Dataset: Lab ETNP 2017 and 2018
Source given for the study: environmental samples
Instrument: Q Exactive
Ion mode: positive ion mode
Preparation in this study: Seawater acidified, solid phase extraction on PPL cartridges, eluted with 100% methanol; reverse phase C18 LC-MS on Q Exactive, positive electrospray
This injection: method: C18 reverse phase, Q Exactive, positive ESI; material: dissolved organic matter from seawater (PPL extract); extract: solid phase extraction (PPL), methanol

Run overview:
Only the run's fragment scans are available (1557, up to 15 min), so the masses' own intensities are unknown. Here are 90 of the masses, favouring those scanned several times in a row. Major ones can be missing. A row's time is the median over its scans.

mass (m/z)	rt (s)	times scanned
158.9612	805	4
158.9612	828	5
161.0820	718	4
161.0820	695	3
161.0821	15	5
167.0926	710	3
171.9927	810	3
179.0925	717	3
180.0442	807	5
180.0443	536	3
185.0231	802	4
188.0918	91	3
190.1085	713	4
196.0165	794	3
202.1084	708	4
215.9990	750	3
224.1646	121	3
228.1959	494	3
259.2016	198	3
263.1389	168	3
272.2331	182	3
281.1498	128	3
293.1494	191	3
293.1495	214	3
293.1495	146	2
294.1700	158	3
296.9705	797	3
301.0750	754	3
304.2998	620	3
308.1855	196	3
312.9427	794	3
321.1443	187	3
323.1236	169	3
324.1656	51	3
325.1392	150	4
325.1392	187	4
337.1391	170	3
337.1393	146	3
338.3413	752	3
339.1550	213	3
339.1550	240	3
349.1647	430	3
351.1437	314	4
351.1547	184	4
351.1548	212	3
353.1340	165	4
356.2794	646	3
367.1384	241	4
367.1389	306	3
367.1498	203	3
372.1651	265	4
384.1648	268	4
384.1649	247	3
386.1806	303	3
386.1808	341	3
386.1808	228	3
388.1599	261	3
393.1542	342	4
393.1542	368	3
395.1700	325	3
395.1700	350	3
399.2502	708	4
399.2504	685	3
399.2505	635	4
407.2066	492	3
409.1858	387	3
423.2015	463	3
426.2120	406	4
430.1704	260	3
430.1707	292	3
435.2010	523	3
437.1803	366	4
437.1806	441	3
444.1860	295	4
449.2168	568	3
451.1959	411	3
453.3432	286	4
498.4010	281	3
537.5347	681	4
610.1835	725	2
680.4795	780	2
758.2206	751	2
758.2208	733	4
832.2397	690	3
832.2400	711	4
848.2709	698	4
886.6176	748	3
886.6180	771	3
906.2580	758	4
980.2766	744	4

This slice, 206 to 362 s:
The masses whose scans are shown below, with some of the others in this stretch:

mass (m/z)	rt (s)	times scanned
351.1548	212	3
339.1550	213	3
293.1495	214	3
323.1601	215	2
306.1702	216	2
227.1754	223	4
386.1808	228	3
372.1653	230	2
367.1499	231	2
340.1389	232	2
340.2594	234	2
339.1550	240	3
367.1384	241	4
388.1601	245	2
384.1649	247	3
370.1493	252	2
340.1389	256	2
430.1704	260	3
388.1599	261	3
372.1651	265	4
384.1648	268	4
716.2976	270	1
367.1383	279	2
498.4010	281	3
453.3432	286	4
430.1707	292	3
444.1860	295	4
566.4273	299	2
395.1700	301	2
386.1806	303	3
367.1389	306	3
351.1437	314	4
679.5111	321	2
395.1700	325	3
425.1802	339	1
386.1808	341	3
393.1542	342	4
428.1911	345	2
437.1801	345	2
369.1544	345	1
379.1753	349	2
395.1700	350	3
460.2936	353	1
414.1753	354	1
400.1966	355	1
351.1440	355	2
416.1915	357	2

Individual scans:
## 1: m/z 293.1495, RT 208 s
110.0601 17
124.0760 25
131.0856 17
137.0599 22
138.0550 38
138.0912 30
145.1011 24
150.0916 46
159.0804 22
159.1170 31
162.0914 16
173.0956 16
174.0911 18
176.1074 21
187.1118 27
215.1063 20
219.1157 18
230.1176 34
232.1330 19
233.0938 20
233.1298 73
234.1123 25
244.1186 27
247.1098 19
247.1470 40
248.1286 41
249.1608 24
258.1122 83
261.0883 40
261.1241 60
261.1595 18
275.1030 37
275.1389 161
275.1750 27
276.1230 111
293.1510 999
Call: Ion formula C15H21N2O4+; adduct and structure open. (p = 0.99).
Peak formulas, by exact mass:
110.0601 C6H8NO+
124.0760 C7H10NO+
131.0856 C10H11+
137.0599 C8H9O2+
138.0550 C7H8NO2+
138.0912 C8H12NO+
145.1011 C11H13+
150.0916 C9H12NO+
159.0804 C11H11O+
159.1170 C12H15+
162.0914 C10H12NO+
173.0956 C12H13O+
174.0911 C11H12NO+
176.1074 C11H14NO+
187.1118 C13H15O+
215.1063 C14H15O2+ loss of CH6N2O2
230.1176 C14H16NO2+ loss of CH5NO2
232.1330 C14H18NO2+ loss of CH3NO2
234.1123 C13H16NO3+ loss of C2H5NO
248.1286 C14H18NO3+ loss of CH3NO
258.1122 C15H16NO3+ loss of H2O + NH3
261.1241 C14H17N2O3+ loss of CH4O
275.1389 C15H19N2O3+ loss of H2O
276.1230 C15H18NO4+ loss of NH3
293.1510 C15H21N2O4+ precursor

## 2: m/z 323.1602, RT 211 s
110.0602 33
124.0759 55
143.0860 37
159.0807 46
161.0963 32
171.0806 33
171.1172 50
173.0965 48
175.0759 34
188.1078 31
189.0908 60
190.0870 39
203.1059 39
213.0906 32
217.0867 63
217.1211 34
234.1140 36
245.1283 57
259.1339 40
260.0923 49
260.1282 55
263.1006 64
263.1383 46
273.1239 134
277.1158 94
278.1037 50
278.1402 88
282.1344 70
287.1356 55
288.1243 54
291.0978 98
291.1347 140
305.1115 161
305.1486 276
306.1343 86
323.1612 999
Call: Ion formula C16H23N2O5+; adduct and structure open. (p = 0.98).
Peak formulas, by exact mass:
110.0602 C6H8NO+
124.0759 C7H10NO+
143.0860 C11H11+
159.0807 C11H11O+
161.0963 C11H13O+
171.0806 C12H11O+
171.1172 C13H15+
173.0965 C12H13O+
175.0759 C11H11O2+
188.1078 C12H14NO+
189.0908 C12H13O2+
190.0870 C11H12NO2+
203.1059 C13H15O2+
213.0906 C14H13O2+
217.0867 C13H13O3+
245.1283 C14H17N2O2+ loss of C2H6O3
260.0923 C14H14NO4+
260.1282 C15H18NO3+ loss of CH5NO2
263.1383 C14H19N2O3+ loss of C2H4O2
273.1239 C15H17N2O3+
282.1344 C14H20NO5+ loss of C2H3N
291.1347 C15H19N2O4+ loss of CH4O
305.1486 C16H21N2O4+ loss of H2O
306.1343 C16H20NO5+ loss of NH3
323.1612 C16H23N2O5+ precursor

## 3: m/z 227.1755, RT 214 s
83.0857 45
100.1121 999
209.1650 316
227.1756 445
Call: Ion formula C12H23N2O2+; adduct and structure open. (p = 1.00).
Peak formulas, by exact mass:
83.0857 C6H11+
100.1121 C6H14N+
209.1650 C12H21N2O+ loss of H2O
227.1756 C12H23N2O2+ precursor

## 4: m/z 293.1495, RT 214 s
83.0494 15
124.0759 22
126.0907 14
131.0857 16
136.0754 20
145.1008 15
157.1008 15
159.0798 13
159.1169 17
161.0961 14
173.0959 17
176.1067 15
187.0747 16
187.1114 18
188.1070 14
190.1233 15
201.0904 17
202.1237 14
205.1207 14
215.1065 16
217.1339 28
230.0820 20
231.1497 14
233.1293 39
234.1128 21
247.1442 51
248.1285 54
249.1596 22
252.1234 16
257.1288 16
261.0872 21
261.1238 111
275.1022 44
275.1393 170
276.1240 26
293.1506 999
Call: Ion formula C15H21N2O4+; adduct and structure open. May be an in-source fragment. (p = 0.99).
Peak formulas, by exact mass:
83.0494 C5H7O+
124.0759 C7H10NO+
126.0907 C7H12NO+
131.0857 C10H11+
136.0754 C8H10NO+
145.1008 C11H13+
157.1008 C12H13+
159.0798 C11H11O+
159.1169 C12H15+
161.0961 C11H13O+
173.0959 C12H13O+
176.1067 C11H14NO+
187.0747 C12H11O2+
187.1114 C13H15O+
188.1070 C12H14NO+
190.1233 C12H16NO+
201.0904 C13H13O2+ loss of C2H8N2O2
215.1065 C14H15O2+ loss of CH6N2O2
217.1339 C13H17N2O+ loss of C2H4O3
230.0820 C13H12NO3+
231.1497 C14H19N2O+ loss of CH2O3
233.1293 C13H17N2O2+ loss of C2H4O2
234.1128 C13H16NO3+ loss of C2H5NO
247.1442 C14H19N2O2+ loss of CH2O2
248.1285 C14H18NO3+ loss of CH3NO
249.1596 C14H21N2O2+ loss of CO2
252.1234 C13H18NO4+ loss of C2H3N
257.1288 C15H17N2O2+ loss of 2 H2O
261.1238 C14H17N2O3+ loss of CH4O
275.1393 C15H19N2O3+ loss of H2O
276.1240 C15H18NO4+ loss of NH3
293.1506 C15H21N2O4+ precursor

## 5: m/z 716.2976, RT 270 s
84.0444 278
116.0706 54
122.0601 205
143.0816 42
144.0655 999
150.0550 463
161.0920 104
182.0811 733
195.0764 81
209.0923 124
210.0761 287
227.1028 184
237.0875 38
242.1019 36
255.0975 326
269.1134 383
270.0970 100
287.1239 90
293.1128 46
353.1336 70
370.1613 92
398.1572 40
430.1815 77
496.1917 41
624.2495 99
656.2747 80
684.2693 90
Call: Ion formula probably C30H46N5O15+. (p = 0.54).
Peak formulas, by exact mass:
84.0444 C4H6NO+
116.0706 C5H10NO2+
122.0601 C7H8NO+
143.0816 C6H11N2O2+
144.0655 C6H10NO3+
150.0550 C8H8NO2+
161.0920 C6H13N2O3+
182.0811 C9H12NO3+
195.0764 C9H11N2O3+
209.0923 C10H13N2O3+
210.0761 C10H12NO4+
227.1028 C10H15N2O4+
255.0975 C11H15N2O5+
269.1134 C12H17N2O5+
270.0970 C12H16NO6+
287.1239 C12H19N2O6+
293.1128 C14H17N2O5+
353.1336 C16H21N2O7+
370.1613 C16H24N3O7+
430.1815 C18H28N3O9+
496.1917 C22H30N3O10+
624.2495 C27H38N5O12+ loss of C3H8O3

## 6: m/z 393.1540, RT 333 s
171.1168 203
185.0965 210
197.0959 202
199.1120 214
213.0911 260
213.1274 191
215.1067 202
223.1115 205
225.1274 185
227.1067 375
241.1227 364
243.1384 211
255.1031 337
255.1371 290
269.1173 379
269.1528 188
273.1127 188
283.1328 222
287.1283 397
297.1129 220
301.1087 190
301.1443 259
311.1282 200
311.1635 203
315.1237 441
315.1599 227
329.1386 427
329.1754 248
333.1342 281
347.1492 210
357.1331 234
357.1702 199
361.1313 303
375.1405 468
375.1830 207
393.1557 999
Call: C20H25O8+; most likely C20H24O8 as [M+H]+. No structure assigned. (p = 0.90).
Peak formulas, by exact mass:
171.1168 C13H15+
185.0965 C13H13O+
197.0959 C14H13O+
199.1120 C14H15O+
213.0911 C14H13O2+
213.1274 C15H17O+
215.1067 C14H15O2+
223.1115 C16H15O+
225.1274 C16H17O+
227.1067 C15H15O2+
241.1227 C16H17O2+
243.1384 C16H19O2+
255.1371 C17H19O2+
269.1173 C17H17O3+
269.1528 C18H21O2+
273.1127 C16H17O4+
283.1328 C18H19O3+
287.1283 C17H19O4+
297.1129 C18H17O4+
301.1443 C18H21O4+ loss of C2H4O4
311.1282 C19H19O4+
315.1599 C19H23O4+ loss of CH2O4
329.1386 C19H21O5+ loss of CH2O2 + H2O
333.1342 C18H21O6+ loss of C2H4O2
347.1492 C19H23O6+ loss of CH2O2
357.1331 C20H21O6+ loss of 2 H2O
393.1557 C20H25O8+ precursor

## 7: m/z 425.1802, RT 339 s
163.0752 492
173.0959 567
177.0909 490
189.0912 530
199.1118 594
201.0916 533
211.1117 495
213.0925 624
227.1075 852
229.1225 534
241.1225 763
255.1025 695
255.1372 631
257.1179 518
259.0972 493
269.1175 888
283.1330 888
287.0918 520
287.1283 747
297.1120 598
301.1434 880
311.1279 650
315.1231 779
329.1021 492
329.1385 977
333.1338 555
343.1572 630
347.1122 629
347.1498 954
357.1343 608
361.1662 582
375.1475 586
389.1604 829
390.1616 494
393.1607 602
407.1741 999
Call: Ion formula C21H29O9+; adduct and structure open. A better scan would help confirm this. (p = 0.93).
Peak formulas, by exact mass:
163.0752 C10H11O2+
173.0959 C12H13O+
177.0909 C11H13O2+
189.0912 C12H13O2+
199.1118 C14H15O+
201.0916 C13H13O2+
211.1117 C15H15O+
227.1075 C15H15O2+
229.1225 C15H17O2+
241.1225 C16H17O2+
255.1372 C17H19O2+
257.1179 C16H17O3+
259.0972 C15H15O4+
283.1330 C18H19O3+
287.1283 C17H19O4+
297.1120 C18H17O4+
301.1434 C18H21O4+
311.1279 C19H19O4+
315.1231 C18H19O5+
329.1021 C18H17O6+
329.1385 C19H21O5+
333.1338 C18H21O6+ loss of C3H8O3
347.1122 C18H19O7+
347.1498 C19H23O6+ loss of C2H6O3
357.1343 C20H21O6+
389.1604 C21H25O7+ loss of 2 H2O

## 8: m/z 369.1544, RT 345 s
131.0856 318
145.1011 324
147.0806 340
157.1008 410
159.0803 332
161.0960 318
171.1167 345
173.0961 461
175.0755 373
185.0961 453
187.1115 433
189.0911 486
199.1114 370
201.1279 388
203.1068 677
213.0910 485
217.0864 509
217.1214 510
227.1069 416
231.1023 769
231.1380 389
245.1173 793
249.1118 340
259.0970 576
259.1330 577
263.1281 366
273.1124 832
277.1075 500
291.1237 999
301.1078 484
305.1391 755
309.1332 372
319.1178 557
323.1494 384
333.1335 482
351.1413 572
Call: C18H25O8+; most likely C18H24O8 as [M+H]+. No structure assigned. (p = 0.89).
Peak formulas, by exact mass:
131.0856 C10H11+
145.1011 C11H13+
147.0806 C10H11O+
157.1008 C12H13+
159.0803 C11H11O+
161.0960 C11H13O+
171.1167 C13H15+
173.0961 C12H13O+
175.0755 C11H11O2+
185.0961 C13H13O+
187.1115 C13H15O+
189.0911 C12H13O2+
199.1114 C14H15O+
201.1279 C14H17O+
203.1068 C13H15O2+
217.0864 C13H13O3+
217.1214 C14H17O2+
227.1069 C15H15O2+
231.1023 C14H15O3+
231.1380 C15H19O2+
245.1173 C15H17O3+
249.1118 C14H17O4+
259.0970 C15H15O4+
259.1330 C16H19O3+
263.1281 C15H19O4+
273.1124 C16H17O4+
277.1075 C15H17O5+ loss of C3H8O3
301.1078 C17H17O5+
305.1391 C17H21O5+ loss of CH2O2 + H2O
309.1332 C16H21O6+ loss of C2H4O2
319.1178 C17H19O6+
323.1494 C17H23O6+ loss of CH2O2
333.1335 C18H21O6+ loss of 2 H2O

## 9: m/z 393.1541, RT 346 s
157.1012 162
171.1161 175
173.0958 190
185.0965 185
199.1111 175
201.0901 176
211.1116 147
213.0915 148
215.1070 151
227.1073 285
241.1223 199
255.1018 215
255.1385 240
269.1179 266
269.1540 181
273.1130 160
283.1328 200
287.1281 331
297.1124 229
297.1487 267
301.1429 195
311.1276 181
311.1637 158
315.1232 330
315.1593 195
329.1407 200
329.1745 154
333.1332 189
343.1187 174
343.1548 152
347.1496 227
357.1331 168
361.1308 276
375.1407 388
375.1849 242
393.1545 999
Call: C20H25O8+; most likely C20H24O8 as [M+H]+. No structure assigned. (p = 0.90).
Peak formulas, by exact mass:
157.1012 C12H13+
171.1161 C13H15+
173.0958 C12H13O+
185.0965 C13H13O+
199.1111 C14H15O+
201.0901 C13H13O2+
211.1116 C15H15O+
213.0915 C14H13O2+
215.1070 C14H15O2+
227.1073 C15H15O2+
241.1223 C16H17O2+
255.1018 C16H15O3+
255.1385 C17H19O2+
269.1179 C17H17O3+
269.1540 C18H21O2+
273.1130 C16H17O4+
283.1328 C18H19O3+
287.1281 C17H19O4+
297.1124 C18H17O4+
297.1487 C19H21O3+ loss of CH4O5
301.1429 C18H21O4+ loss of C2H4O4
311.1276 C19H19O4+
315.1232 C18H19O5+ loss of C2H6O3
315.1593 C19H23O4+ loss of CH2O4
333.1332 C18H21O6+ loss of C2H4O2
347.1496 C19H23O6+ loss of CH2O2
357.1331 C20H21O6+ loss of 2 H2O
393.1545 C20H25O8+ precursor

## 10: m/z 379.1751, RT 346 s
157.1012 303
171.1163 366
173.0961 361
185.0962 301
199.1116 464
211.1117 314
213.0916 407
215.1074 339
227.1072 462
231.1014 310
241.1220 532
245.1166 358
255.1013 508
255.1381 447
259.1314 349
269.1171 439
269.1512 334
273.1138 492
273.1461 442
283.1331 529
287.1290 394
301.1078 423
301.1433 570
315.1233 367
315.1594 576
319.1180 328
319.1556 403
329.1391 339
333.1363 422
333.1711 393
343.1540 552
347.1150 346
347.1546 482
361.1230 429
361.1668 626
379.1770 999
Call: C20H27O7+; most likely C20H26O7 as [M+H]+. No structure assigned. (p = 0.93).
Peak formulas, by exact mass:
157.1012 C12H13+
171.1163 C13H15+
173.0961 C12H13O+
185.0962 C13H13O+
199.1116 C14H15O+
211.1117 C15H15O+
213.0916 C14H13O2+
215.1074 C14H15O2+
227.1072 C15H15O2+
231.1014 C14H15O3+
241.1220 C16H17O2+
245.1166 C15H17O3+
255.1381 C17H19O2+
269.1171 C17H17O3+
283.1331 C18H19O3+
301.1078 C17H17O5+
301.1433 C18H21O4+ loss of C2H6O3
315.1233 C18H19O5+
315.1594 C19H23O4+ loss of CH2O2 + H2O
319.1180 C17H19O6+ loss of C3H8O
329.1391 C19H21O5+
343.1540 C20H23O5+ loss of 2 H2O
379.1770 C20H27O7+ precursor

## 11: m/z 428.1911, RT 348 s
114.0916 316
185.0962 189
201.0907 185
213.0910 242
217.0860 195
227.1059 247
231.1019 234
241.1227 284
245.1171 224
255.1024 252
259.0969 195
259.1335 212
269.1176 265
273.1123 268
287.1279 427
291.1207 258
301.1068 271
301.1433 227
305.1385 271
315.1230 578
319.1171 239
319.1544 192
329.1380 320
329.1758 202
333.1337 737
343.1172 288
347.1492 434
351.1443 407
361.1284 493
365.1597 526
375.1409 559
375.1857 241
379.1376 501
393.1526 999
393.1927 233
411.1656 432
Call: Ion formula C20H30NO9+; adduct and structure open. (p = 1.00).
Peak formulas, by exact mass:
185.0962 C13H13O+
201.0907 C13H13O2+
213.0910 C14H13O2+
217.0860 C13H13O3+
227.1059 C15H15O2+
231.1019 C14H15O3+
245.1171 C15H17O3+
259.1335 C16H19O3+
269.1176 C17H17O3+
287.1279 C17H19O4+
301.1068 C17H17O5+
301.1433 C18H21O4+
305.1385 C17H21O5+
315.1230 C18H19O5+
319.1171 C17H19O6+
319.1544 C18H23O5+
329.1380 C19H21O5+
333.1337 C18H21O6+
343.1172 C19H19O6+
347.1492 C19H23O6+
351.1443 C18H23O7+ loss of C2H7NO2
361.1284 C19H21O7+
365.1597 C19H25O7+ loss of CH5NO2
379.1376 C19H23O8+
411.1656 C20H27O9+ loss of NH3

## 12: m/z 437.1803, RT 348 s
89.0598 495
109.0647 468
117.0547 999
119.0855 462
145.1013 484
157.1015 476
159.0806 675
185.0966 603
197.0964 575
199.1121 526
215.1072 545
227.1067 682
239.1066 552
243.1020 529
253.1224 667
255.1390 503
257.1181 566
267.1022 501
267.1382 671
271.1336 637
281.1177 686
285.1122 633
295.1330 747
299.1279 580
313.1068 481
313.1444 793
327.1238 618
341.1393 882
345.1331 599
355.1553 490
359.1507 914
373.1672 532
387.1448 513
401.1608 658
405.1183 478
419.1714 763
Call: C22H29O9+; most likely C22H28O9 as [M+H]+. No structure assigned. (p = 0.88).
Peak formulas, by exact mass:
89.0598 C4H9O2+
109.0647 C7H9O+
117.0547 C5H9O3+
119.0855 C9H11+
145.1013 C11H13+
157.1015 C12H13+
159.0806 C11H11O+
185.0966 C13H13O+
197.0964 C14H13O+
199.1121 C14H15O+
215.1072 C14H15O2+
227.1067 C15H15O2+
239.1066 C16H15O2+
243.1020 C15H15O3+
253.1224 C17H17O2+
257.1181 C16H17O3+
267.1382 C18H19O2+
271.1336 C17H19O3+
285.1122 C17H17O4+
295.1330 C19H19O3+
299.1279 C18H19O4+
341.1393 C20H21O5+
345.1331 C19H21O6+ loss of C3H8O3
387.1448 C21H23O7+

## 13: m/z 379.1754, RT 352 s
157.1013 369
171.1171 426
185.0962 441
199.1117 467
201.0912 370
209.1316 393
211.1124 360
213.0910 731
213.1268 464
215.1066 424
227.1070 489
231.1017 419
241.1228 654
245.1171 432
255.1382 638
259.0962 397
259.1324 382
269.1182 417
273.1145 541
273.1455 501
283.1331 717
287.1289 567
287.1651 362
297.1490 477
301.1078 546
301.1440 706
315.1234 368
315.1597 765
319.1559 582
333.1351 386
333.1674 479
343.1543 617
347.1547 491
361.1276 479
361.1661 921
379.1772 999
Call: Ion formula probably C20H27O7+. (p = 0.81).
Peak formulas, by exact mass:
157.1013 C12H13+
171.1171 C13H15+
185.0962 C13H13O+
199.1117 C14H15O+
201.0912 C13H13O2+
209.1316 C16H17+
211.1124 C15H15O+
213.0910 C14H13O2+
213.1268 C15H17O+
215.1066 C14H15O2+
227.1070 C15H15O2+
231.1017 C14H15O3+
241.1228 C16H17O2+
245.1171 C15H17O3+
255.1382 C17H19O2+
259.0962 C15H15O4+
259.1324 C16H19O3+
269.1182 C17H17O3+
283.1331 C18H19O3+
287.1651 C18H23O3+ loss of C2H4O4
297.1490 C19H21O3+
301.1078 C17H17O5+
301.1440 C18H21O4+ loss of C2H6O3
315.1234 C18H19O5+
315.1597 C19H23O4+ loss of CH2O2 + H2O
343.1543 C20H23O5+ loss of 2 H2O
379.1772 C20H27O7+ precursor

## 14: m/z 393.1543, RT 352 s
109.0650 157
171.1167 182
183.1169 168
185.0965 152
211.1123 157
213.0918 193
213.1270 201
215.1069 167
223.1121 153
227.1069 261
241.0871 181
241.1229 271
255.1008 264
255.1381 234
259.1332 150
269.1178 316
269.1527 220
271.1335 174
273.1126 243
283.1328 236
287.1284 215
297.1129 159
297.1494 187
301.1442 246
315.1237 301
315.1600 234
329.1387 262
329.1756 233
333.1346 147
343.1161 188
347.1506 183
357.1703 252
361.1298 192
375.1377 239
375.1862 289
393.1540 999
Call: C20H25O8+; most likely C20H24O8 as [M+H]+. No structure assigned. (p = 0.89).
Peak formulas, by exact mass:
109.0650 C7H9O+
171.1167 C13H15+
183.1169 C14H15+
185.0965 C13H13O+
211.1123 C15H15O+
213.0918 C14H13O2+
213.1270 C15H17O+
215.1069 C14H15O2+
223.1121 C16H15O+
227.1069 C15H15O2+
241.1229 C16H17O2+
255.1008 C16H15O3+
255.1381 C17H19O2+
259.1332 C16H19O3+
269.1178 C17H17O3+
269.1527 C18H21O2+
271.1335 C17H19O3+
273.1126 C16H17O4+
283.1328 C18H19O3+
287.1284 C17H19O4+
297.1129 C18H17O4+
297.1494 C19H21O3+ loss of CH4O5
301.1442 C18H21O4+ loss of C2H4O4
315.1237 C18H19O5+ loss of C2H6O3
315.1600 C19H23O4+ loss of CH2O4
329.1387 C19H21O5+ loss of CH2O2 + H2O
393.1540 C20H25O8+ precursor

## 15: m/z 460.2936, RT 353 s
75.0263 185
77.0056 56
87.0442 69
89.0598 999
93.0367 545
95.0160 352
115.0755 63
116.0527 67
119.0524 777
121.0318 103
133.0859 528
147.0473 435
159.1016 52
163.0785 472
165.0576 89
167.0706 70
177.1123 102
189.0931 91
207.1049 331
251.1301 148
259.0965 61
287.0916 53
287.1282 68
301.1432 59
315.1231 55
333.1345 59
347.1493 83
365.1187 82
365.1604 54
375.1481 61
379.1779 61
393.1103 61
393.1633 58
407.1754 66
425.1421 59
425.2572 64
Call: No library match. Formula: undetermined. By mass alone: 167.0706 C9H11O3+, 159.1016 C8H15O3+, 133.0859 C6H13O3+, 115.0755 C6H11O2+, 89.0598 C4H9O2+, 87.0442 C4H7O2+. Possible markers: 133.0859 (polyethylene glycol unit), 89.0598 (polyethylene glycol unit).

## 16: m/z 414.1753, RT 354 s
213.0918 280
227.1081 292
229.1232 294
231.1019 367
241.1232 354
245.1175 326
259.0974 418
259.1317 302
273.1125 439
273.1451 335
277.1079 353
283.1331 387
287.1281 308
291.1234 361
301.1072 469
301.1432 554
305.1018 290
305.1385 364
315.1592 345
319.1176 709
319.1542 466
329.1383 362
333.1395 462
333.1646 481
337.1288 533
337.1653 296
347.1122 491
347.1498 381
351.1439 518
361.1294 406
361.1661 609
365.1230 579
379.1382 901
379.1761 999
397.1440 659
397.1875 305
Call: C19H28NO9+; most likely C19H24O9 as [M+NH4]+. No structure assigned. (p = 1.00).
Peak formulas, by exact mass:
213.0918 C14H13O2+
229.1232 C15H17O2+
231.1019 C14H15O3+
241.1232 C16H17O2+
245.1175 C15H17O3+
273.1125 C16H17O4+
277.1079 C15H17O5+
283.1331 C18H19O3+
287.1281 C17H19O4+
291.1234 C16H19O5+
301.1072 C17H17O5+
301.1432 C18H21O4+
305.1018 C16H17O6+
305.1385 C17H21O5+
319.1176 C17H19O6+
319.1542 C18H23O5+ loss of CH5NO4
337.1288 C17H21O7+ loss of C2H7NO2
337.1653 C18H25O6+ loss of CH3NO3
347.1122 C18H19O7+
351.1439 C18H23O7+ loss of CH5NO2
365.1230 C18H21O8+
379.1382 C19H23O8+ loss of H2O + NH3

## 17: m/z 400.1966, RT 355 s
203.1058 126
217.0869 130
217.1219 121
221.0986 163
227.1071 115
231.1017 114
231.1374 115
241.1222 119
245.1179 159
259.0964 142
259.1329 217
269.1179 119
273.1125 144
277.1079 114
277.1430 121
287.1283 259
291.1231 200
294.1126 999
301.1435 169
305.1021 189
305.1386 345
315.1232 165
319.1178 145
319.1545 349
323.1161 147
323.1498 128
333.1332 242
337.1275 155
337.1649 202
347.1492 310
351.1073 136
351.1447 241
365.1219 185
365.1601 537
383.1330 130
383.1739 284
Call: C19H30NO8+; most likely C19H26O8 as [M+NH4]+. No structure assigned. (p = 0.97).
Peak formulas, by exact mass:
203.1058 C13H15O2+
217.0869 C13H13O3+
217.1219 C14H17O2+
231.1374 C15H19O2+
241.1222 C16H17O2+
259.1329 C16H19O3+
269.1179 C17H17O3+
273.1125 C16H17O4+
277.1430 C16H21O4+
287.1283 C17H19O4+
291.1231 C16H19O5+
301.1435 C18H21O4+
305.1021 C16H17O6+
305.1386 C17H21O5+
315.1232 C18H19O5+
319.1178 C17H19O6+
319.1545 C18H23O5+
323.1498 C17H23O6+ loss of C2H7NO2
333.1332 C18H21O6+
337.1275 C17H21O7+
337.1649 C18H25O6+ loss of CH5NO2
347.1492 C19H23O6+ loss of 2 H2O + NH3
351.1447 C18H23O7+
365.1601 C19H25O7+ loss of H2O + NH3

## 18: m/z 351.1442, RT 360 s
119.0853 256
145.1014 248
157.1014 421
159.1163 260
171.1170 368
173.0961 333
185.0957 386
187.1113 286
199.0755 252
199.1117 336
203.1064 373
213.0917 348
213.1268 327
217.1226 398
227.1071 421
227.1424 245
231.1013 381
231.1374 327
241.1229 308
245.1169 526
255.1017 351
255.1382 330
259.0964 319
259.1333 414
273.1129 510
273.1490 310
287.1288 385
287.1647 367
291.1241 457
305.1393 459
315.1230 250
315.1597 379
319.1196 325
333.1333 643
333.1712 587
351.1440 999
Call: C18H23O7+; most likely C18H22O7 as [M+H]+. No structure assigned. (p = 0.89).
Peak formulas, by exact mass:
119.0853 C9H11+
145.1014 C11H13+
157.1014 C12H13+
159.1163 C12H15+
171.1170 C13H15+
173.0961 C12H13O+
185.0957 C13H13O+
187.1113 C13H15O+
199.0755 C13H11O2+
199.1117 C14H15O+
203.1064 C13H15O2+
213.0917 C14H13O2+
213.1268 C15H17O+
217.1226 C14H17O2+
227.1071 C15H15O2+
227.1424 C16H19O+
231.1013 C14H15O3+
231.1374 C15H19O2+
241.1229 C16H17O2+
245.1169 C15H17O3+
255.1017 C16H15O3+
255.1382 C17H19O2+ loss of CH4O5
259.0964 C15H15O4+ loss of C3H8O3
259.1333 C16H19O3+ loss of C2H4O4
273.1129 C16H17O4+ loss of C2H6O3
273.1490 C17H21O3+ loss of CH2O4
287.1288 C17H19O4+ loss of CH2O2 + H2O
305.1393 C17H21O5+ loss of CH2O2
315.1230 C18H19O5+ loss of 2 H2O
333.1333 C18H21O6+ loss of H2O
351.1440 C18H23O7+ precursor

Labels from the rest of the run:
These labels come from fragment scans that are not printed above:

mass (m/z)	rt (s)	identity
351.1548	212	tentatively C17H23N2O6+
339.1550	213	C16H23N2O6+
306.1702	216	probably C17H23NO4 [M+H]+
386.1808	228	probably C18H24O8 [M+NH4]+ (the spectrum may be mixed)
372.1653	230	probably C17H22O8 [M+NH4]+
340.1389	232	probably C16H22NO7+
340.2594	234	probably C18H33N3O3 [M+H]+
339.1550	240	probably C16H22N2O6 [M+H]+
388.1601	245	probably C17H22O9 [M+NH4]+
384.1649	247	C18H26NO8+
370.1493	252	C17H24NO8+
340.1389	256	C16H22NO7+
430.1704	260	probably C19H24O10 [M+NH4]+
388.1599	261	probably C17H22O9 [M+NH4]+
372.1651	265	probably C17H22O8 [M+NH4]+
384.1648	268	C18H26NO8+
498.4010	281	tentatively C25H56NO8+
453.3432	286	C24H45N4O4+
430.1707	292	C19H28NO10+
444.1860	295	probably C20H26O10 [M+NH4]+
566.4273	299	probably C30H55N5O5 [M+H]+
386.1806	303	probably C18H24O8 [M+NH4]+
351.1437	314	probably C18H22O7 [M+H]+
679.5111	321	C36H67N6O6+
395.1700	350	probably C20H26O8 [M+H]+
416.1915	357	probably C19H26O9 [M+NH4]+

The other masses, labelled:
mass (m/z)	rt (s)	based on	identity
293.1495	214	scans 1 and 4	C15H21N2O4+
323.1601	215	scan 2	C16H23N2O5+
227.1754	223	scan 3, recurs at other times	C12H23N2O2+ (perhaps background, or a peak's tail)
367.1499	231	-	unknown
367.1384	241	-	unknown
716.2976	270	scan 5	tentatively C30H46N5O15+
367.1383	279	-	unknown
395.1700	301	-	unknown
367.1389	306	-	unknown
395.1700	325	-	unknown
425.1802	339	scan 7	probably C21H29O9+
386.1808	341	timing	probably [M+NH4]+ of the molecule that gives 369.1544 (C18H24O8)
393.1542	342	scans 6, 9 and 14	probably C20H24O8 [M+H]+
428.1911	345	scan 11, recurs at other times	C20H30NO9+ (perhaps background, or a peak's tail)
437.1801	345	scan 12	probably C22H28O9 [M+H]+
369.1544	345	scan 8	probably C18H24O8 [M+H]+
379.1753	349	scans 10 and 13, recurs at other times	probably C20H26O7 [M+H]+ (perhaps background, or a peak's tail)
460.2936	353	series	probably a PEG-type polymer or detergent, one of a series 44.026 Da apart in neutral mass
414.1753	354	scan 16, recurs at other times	probably C19H24O9 [M+NH4]+ (perhaps background, or a peak's tail)
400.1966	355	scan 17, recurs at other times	probably C19H26O8 [M+NH4]+ (perhaps background, or a peak's tail)
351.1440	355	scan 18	probably C18H22O7 [M+H]+

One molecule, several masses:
- At 345 s, 2 masses probably come from one molecule, C18H24O8: 369.1544 [M+H]+ and 386.1808 [M+NH4]+.